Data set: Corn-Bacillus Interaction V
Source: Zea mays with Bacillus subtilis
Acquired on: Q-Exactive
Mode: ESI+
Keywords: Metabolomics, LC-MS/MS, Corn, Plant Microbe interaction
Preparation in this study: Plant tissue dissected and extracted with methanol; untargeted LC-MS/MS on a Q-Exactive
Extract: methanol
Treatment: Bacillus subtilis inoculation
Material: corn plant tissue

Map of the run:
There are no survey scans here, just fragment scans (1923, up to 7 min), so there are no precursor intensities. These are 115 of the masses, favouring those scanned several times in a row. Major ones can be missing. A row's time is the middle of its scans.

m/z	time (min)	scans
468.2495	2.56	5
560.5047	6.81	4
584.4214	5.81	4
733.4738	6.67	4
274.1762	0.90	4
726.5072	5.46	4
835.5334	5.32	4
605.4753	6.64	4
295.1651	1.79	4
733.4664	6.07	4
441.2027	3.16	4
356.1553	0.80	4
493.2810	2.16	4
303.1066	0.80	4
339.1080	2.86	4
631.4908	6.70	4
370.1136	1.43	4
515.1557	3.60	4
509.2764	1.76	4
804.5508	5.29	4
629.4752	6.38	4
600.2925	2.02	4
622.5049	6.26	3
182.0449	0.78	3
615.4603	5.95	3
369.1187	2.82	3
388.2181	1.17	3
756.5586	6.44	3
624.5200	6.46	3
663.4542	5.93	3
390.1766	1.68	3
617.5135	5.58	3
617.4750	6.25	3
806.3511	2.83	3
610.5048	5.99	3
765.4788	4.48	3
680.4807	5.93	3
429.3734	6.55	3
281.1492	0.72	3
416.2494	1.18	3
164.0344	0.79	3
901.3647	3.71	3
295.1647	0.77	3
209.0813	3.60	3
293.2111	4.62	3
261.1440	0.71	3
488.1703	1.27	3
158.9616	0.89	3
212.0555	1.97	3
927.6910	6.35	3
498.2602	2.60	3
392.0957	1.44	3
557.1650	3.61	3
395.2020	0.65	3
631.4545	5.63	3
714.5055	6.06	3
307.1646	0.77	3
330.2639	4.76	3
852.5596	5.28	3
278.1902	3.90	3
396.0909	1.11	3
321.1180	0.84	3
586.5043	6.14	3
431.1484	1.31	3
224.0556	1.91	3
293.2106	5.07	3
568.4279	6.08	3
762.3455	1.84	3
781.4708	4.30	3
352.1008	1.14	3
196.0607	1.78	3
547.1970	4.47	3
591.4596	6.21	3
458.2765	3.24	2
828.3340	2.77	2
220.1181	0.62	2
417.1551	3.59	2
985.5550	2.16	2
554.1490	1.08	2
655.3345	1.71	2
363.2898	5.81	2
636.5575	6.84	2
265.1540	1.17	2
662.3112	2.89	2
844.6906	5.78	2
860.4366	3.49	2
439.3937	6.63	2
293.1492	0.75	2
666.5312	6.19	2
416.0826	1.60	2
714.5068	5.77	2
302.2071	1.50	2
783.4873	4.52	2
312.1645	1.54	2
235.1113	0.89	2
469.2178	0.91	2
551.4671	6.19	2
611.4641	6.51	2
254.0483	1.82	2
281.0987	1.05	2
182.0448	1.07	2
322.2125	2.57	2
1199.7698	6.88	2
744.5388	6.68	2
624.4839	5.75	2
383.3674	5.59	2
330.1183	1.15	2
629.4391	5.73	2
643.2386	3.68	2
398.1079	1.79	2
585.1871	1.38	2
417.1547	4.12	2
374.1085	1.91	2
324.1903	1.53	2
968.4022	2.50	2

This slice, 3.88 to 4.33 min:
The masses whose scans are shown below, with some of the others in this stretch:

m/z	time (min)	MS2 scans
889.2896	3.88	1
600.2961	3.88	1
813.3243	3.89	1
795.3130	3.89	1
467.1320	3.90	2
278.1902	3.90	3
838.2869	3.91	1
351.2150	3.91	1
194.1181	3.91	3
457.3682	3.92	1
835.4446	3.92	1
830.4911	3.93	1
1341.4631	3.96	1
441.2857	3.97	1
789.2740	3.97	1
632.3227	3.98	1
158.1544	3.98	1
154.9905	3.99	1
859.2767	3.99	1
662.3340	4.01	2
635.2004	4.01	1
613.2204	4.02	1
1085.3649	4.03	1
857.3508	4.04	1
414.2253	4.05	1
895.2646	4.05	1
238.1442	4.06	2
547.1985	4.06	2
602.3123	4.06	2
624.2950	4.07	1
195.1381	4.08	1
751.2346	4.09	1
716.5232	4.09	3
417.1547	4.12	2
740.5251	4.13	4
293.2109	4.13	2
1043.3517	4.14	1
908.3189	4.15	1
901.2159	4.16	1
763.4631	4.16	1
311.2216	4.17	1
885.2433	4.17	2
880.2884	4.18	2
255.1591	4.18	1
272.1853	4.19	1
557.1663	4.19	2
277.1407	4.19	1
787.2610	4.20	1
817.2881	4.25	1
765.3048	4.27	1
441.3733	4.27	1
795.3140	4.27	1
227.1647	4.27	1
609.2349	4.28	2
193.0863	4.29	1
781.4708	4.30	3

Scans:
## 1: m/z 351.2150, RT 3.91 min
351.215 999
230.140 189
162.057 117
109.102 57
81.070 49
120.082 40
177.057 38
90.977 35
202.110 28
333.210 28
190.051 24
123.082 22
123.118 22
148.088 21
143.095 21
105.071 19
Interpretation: Fragments with one fitting formula: 123.118 C9H15+, 109.102 C8H13+, 105.071 C8H9+, 81.070 C6H9+. No formula scored well. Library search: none.

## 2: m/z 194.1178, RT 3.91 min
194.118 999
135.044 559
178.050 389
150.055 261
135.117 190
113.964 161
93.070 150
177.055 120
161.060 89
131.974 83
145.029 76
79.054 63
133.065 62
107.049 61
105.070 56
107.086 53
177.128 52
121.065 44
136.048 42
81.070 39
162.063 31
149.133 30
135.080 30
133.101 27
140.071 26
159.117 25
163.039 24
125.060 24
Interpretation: Assigned product ions: 150.055 C8H8NO2+, 135.044 C8H7O2+. Ion formula C11H16NO2+; adduct and structure open. (p = 0.97)

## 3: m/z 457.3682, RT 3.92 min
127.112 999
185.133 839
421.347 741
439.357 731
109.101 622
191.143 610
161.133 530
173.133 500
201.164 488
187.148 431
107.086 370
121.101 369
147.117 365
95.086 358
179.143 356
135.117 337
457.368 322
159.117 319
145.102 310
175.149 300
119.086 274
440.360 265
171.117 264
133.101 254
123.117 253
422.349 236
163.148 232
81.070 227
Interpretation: Ion formula C30H49O3+; adduct and structure open. (p = 1.00)

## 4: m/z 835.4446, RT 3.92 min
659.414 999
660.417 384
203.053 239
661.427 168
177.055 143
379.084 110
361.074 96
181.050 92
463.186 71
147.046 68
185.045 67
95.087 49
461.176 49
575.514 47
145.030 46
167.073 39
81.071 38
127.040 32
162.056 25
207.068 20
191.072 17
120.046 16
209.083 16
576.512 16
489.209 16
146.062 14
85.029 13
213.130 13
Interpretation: Losses from the precursor: C6H8O6 to 659.414. Peaks explained: 661.427 C36H62NaO9+, 203.053 C6H12NaO6+, 177.055 C10H9O3+. [M+Na]+ of C42H68O15; a weak lead is CC1(C)CC(O)C2(COC3OC(CO)C(O)C(O)C3O)C(O)CC3(C)C(=CCC4C5(C)CCC(OC6OC(C(=O)O)C(O)C(O)C6O)C(C)(C)C5CCC43C)C2C1 or something close to it. (p = 0.50)

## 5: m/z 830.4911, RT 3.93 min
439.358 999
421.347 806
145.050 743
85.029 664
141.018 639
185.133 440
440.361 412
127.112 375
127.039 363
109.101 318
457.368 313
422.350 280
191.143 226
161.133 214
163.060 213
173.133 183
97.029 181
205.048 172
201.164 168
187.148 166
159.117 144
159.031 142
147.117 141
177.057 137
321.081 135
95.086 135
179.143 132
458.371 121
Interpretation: Elutes with scan 4, and the two masses fit one molecule, C42H68O15, as [M+Na]+ there and [M+NH4]+ here. The ion is then C42H72NO15+.

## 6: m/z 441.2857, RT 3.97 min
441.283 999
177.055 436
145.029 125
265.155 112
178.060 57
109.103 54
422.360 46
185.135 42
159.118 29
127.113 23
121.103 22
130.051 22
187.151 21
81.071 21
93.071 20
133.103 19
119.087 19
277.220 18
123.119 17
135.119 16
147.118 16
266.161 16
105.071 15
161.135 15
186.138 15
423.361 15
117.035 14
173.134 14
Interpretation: Fragments with one fitting formula: 159.118 C12H15+, 127.113 C8H15O+. No formula scored well. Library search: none.

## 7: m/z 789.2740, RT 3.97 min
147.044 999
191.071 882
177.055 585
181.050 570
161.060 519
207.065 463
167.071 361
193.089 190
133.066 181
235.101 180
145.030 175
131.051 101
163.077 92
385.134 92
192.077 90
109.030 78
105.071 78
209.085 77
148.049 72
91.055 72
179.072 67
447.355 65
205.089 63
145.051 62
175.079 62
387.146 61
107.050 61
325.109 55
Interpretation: Fragments: 191.071 C11H11O3+, 181.050 C9H9O4+, 177.055 C10H9O3+, 147.044 C9H7O2+. Tentative composition C42H45O15+. (p = 0.80)

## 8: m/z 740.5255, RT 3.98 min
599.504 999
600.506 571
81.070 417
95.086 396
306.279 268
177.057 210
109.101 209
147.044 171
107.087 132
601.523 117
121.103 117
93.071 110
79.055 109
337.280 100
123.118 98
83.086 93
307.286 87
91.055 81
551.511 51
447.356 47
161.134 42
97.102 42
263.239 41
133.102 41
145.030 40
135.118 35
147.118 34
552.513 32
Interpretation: Level 3: PE 36:4 | C41H74NO8P | [M+H]+.

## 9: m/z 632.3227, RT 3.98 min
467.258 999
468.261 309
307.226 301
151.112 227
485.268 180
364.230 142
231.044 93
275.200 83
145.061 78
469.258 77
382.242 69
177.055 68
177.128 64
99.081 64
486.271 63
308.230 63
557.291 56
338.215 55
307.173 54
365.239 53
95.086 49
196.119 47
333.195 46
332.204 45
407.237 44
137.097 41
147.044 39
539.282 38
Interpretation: Tentative composition C29H50N3O10S+. This scan alone may not settle the call. (p = 0.72)

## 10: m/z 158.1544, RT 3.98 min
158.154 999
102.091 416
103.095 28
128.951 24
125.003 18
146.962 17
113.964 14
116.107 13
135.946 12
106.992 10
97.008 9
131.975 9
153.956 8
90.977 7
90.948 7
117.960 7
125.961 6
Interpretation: C9H20NO+; most likely C9H19NO as [M+H]+. No structure assigned. (p = 0.97)

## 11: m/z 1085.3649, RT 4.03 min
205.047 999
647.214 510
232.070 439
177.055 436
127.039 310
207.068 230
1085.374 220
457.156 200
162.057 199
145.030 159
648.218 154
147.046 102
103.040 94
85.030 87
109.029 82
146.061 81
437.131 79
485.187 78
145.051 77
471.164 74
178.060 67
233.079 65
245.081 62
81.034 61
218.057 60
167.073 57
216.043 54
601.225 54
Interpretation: Fragments with one fitting formula: 127.039 C6H7O3+, 109.029 C6H5O2+, 103.040 C4H7O3+, 81.034 C5H5O+. No formula scored well. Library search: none.

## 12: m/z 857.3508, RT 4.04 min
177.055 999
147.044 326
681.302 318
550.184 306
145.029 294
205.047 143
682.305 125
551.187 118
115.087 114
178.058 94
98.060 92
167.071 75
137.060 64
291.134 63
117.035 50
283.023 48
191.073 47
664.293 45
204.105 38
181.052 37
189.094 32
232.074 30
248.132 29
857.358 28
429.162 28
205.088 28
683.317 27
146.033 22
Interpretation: Fragments with one fitting formula: 115.087 C5H11N2O+, 98.060 C5H8NO+. No formula scored well. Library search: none.

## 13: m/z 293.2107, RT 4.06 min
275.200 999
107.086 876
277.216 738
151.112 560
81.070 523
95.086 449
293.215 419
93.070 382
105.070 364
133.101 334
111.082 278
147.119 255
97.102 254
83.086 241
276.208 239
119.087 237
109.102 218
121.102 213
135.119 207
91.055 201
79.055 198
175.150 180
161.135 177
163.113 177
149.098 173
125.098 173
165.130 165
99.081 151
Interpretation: Assigned ions: 275.200 C18H27O2+, 151.112 C10H15O+, 107.086 C8H11+. Ion formula C18H29O3+; adduct and structure open. (p = 1.00) Likely class: Fatty Acyls.

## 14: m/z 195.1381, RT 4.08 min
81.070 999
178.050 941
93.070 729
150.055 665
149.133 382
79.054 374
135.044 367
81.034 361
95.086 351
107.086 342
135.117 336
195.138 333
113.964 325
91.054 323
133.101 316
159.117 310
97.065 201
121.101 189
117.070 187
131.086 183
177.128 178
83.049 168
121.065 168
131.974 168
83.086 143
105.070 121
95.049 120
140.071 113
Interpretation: Ion formula C12H19O2+; adduct and structure open. (p = 1.00)

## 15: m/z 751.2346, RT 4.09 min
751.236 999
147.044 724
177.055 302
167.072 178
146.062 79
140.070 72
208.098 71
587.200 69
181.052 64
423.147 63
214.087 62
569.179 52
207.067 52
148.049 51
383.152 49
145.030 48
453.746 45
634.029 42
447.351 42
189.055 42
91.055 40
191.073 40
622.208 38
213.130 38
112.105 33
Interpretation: C40H40NaO13+; most likely C40H40O13 as [M+Na]+. No structure assigned. This ion alone may not settle the call. (p = 0.92)

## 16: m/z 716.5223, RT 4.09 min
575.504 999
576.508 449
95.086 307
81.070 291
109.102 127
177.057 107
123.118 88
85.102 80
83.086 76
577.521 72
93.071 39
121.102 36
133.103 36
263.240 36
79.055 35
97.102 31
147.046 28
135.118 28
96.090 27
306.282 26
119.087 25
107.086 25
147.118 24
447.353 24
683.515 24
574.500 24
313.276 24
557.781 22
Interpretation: Assigned ions: 575.504 C37H67O4+, 109.102 C8H13+, 95.086 C7H11+, 85.102 C6H13+, 83.086 C6H11+, 81.070 C6H9+. PE 34:2, C39H74NO8P, [M+H]+; phosphatidylethanolamine by its class-specific fragments.

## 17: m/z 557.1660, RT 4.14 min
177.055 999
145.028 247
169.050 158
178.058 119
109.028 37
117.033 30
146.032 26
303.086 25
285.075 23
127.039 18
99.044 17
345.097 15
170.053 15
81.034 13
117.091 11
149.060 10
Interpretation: Ion formula C28H29O12+; adduct and structure open. (p = 0.91)

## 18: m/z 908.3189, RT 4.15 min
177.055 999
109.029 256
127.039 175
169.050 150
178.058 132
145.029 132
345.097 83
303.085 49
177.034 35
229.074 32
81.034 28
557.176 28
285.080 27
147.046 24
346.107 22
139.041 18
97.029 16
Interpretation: C42H54NO21+; most likely C42H50O21 as [M+NH4]+. No structure assigned. (p = 0.91) Likely class: Carboxylic acids and derivatives.

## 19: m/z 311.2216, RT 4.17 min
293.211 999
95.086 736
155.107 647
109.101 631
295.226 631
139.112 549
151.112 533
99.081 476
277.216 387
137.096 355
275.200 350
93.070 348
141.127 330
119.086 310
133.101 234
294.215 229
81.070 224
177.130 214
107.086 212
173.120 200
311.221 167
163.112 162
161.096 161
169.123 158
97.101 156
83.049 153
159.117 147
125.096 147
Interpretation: Assigned product ions: 293.211 C18H29O3+, 155.107 C9H15O2+, 95.086 C7H11+. Ion formula C18H31O4+; adduct and structure open. (p = 1.00)

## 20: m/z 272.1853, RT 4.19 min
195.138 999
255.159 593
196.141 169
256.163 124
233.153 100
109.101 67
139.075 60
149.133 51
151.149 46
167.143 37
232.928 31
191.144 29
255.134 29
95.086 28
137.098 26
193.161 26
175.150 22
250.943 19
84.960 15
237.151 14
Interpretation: C14H26NO4+; most likely C14H22O4 as [M+NH4]+. No structure assigned. (p = 0.99).
Possible structures for C14H22O4 [M+NH4]+ (probability):
- CCC1(C(C)C)OC(=O)C(=C(C)OC(C)=O)C1C 17%
- CC(C)(C)CC(C)(C)C1=CC(=O)OC1CC(=O)O 6%
- CCC1(CC)OC(=O)C(=C(C)OC(C)=O)C1(C)C 5%
- none of these 72%

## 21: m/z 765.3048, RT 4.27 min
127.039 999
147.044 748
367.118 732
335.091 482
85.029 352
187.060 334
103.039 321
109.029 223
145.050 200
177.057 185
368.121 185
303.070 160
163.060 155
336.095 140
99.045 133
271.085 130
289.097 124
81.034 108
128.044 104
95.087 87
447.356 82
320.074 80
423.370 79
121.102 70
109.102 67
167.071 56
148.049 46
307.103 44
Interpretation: Fragments with one fitting formula: 121.102 C9H13+, 109.102 C8H13+, 103.039 C4H7O3+, 85.029 C4H5O2+, 81.034 C5H5O+. No formula scored well. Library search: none.

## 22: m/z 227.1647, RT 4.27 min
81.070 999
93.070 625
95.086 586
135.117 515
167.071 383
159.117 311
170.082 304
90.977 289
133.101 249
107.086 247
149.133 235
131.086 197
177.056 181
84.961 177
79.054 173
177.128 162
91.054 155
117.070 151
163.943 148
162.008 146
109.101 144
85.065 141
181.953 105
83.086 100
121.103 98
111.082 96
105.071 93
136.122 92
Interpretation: Ion formula C13H23O3+; adduct and structure open. (p = 1.00)

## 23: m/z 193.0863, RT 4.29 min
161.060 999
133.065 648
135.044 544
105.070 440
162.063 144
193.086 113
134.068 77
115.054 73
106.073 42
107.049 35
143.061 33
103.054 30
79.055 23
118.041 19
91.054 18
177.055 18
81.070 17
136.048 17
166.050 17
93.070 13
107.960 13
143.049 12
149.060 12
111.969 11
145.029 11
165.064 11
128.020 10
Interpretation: [M+H-H2O]+, C11H14O4, COc1cc(C=CCO)cc(OC)c1O, Sinapyl alcohol [level 2]. (Phenols)

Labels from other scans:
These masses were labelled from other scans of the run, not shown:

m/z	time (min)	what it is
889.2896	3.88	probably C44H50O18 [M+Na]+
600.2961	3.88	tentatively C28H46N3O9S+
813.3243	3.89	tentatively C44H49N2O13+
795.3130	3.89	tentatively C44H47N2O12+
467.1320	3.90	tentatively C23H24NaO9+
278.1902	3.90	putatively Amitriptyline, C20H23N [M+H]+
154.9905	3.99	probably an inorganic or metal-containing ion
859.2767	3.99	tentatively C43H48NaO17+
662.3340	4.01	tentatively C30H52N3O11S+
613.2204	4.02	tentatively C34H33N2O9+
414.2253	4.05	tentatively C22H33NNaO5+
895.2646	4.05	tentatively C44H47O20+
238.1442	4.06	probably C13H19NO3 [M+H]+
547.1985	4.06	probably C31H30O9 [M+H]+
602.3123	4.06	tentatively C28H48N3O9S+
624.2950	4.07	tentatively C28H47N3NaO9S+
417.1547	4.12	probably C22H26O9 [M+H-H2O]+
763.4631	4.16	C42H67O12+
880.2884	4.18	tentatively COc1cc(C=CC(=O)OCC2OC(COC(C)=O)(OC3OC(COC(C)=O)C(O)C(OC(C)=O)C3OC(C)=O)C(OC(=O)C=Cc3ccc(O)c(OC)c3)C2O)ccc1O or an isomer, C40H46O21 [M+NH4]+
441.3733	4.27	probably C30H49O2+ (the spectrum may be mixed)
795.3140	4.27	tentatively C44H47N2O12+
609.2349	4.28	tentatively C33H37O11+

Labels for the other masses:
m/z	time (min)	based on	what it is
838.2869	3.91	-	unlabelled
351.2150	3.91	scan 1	unlabelled
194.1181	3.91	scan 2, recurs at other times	C11H16NO2+ (perhaps background, or a peak's tail)
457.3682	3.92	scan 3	C30H49O3+
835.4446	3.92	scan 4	tentatively CC1(C)CC(O)C2(COC3OC(CO)C(O)C(O)C3O)C(O)CC3(C)C(=CCC4C5(C)CCC(OC6OC(C(=O)O)C(O)C(O)C6O)C(C)(C)C5CCC43C)C2C1 or an isomer, C42H68O15 [M+Na]+
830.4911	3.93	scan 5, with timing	probably [M+NH4]+ of the molecule that gives 835.4446 (C42H68O15)
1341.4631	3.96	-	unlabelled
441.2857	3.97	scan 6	unlabelled
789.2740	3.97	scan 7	tentatively C42H45O15+
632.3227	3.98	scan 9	tentatively C29H50N3O10S+
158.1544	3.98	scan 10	probably C9H19NO [M+H]+
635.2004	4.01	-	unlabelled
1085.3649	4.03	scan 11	unlabelled
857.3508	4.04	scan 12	unlabelled
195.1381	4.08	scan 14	C12H19O2+
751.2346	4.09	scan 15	probably C40H40O13 [M+Na]+
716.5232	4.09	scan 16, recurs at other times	PE 34:2, C39H74NO8P [M+H]+ (perhaps background, or a peak's tail)
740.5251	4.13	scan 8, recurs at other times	PE 36:4, C41H74NO8P [M+H]+ (perhaps background, or a peak's tail)
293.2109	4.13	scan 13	C18H29O3+
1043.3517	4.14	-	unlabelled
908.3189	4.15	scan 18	probably C42H50O21 [M+NH4]+
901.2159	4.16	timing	probably [M+K]+ of the molecule that gives 880.2884 (C40H46O21)
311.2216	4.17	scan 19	C18H31O4+
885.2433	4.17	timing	probably [M+Na]+ of the molecule that gives 880.2884 (C40H46O21)
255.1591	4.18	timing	probably [M+H]+ of the molecule that gives 272.1853 (C14H22O4)
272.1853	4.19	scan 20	probably C14H22O4 [M+NH4]+
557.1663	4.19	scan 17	C28H29O12+
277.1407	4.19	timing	probably [M+Na]+ of the molecule that gives 272.1853 (C14H22O4)
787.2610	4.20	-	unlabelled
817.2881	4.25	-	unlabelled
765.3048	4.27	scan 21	unlabelled
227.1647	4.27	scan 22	C13H23O3+
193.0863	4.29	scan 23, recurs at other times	putatively Sinapyl alcohol, C11H14O4 [M+H-H2O]+ (perhaps background, or a peak's tail)
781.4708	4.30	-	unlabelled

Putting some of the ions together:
- At 3.92 min, 2 masses probably come from one molecule, tentatively CC1(C)CC(O)C2(COC3OC(CO)C(O)C(O)C3O)C(O)CC3(C)C(=CCC4C5(C)CCC(OC6OC(C(=O)O)C(O)C(O)C6O)C(C)(C)C5CCC43C)C2C1 or an isomer (C42H68O15): 835.4446 [M+Na]+ and 830.4911 [M+NH4]+.
- At 4.18 min, 3 masses probably come from one molecule, tentatively COc1cc(C=CC(=O)OCC2OC(COC(C)=O)(OC3OC(COC(C)=O)C(O)C(OC(C)=O)C3OC(C)=O)C(OC(=O)C=Cc3ccc(O)c(OC)c3)C2O)ccc1O or an isomer (C40H46O21): 880.2884 [M+NH4]+, 885.2433 [M+Na]+ and 901.2159 [M+K]+.
- At 4.19 min, 3 masses probably come from one molecule, C14H22O4: 272.1853 [M+NH4]+, 255.1591 [M+H]+ and 277.1407 [M+Na]+.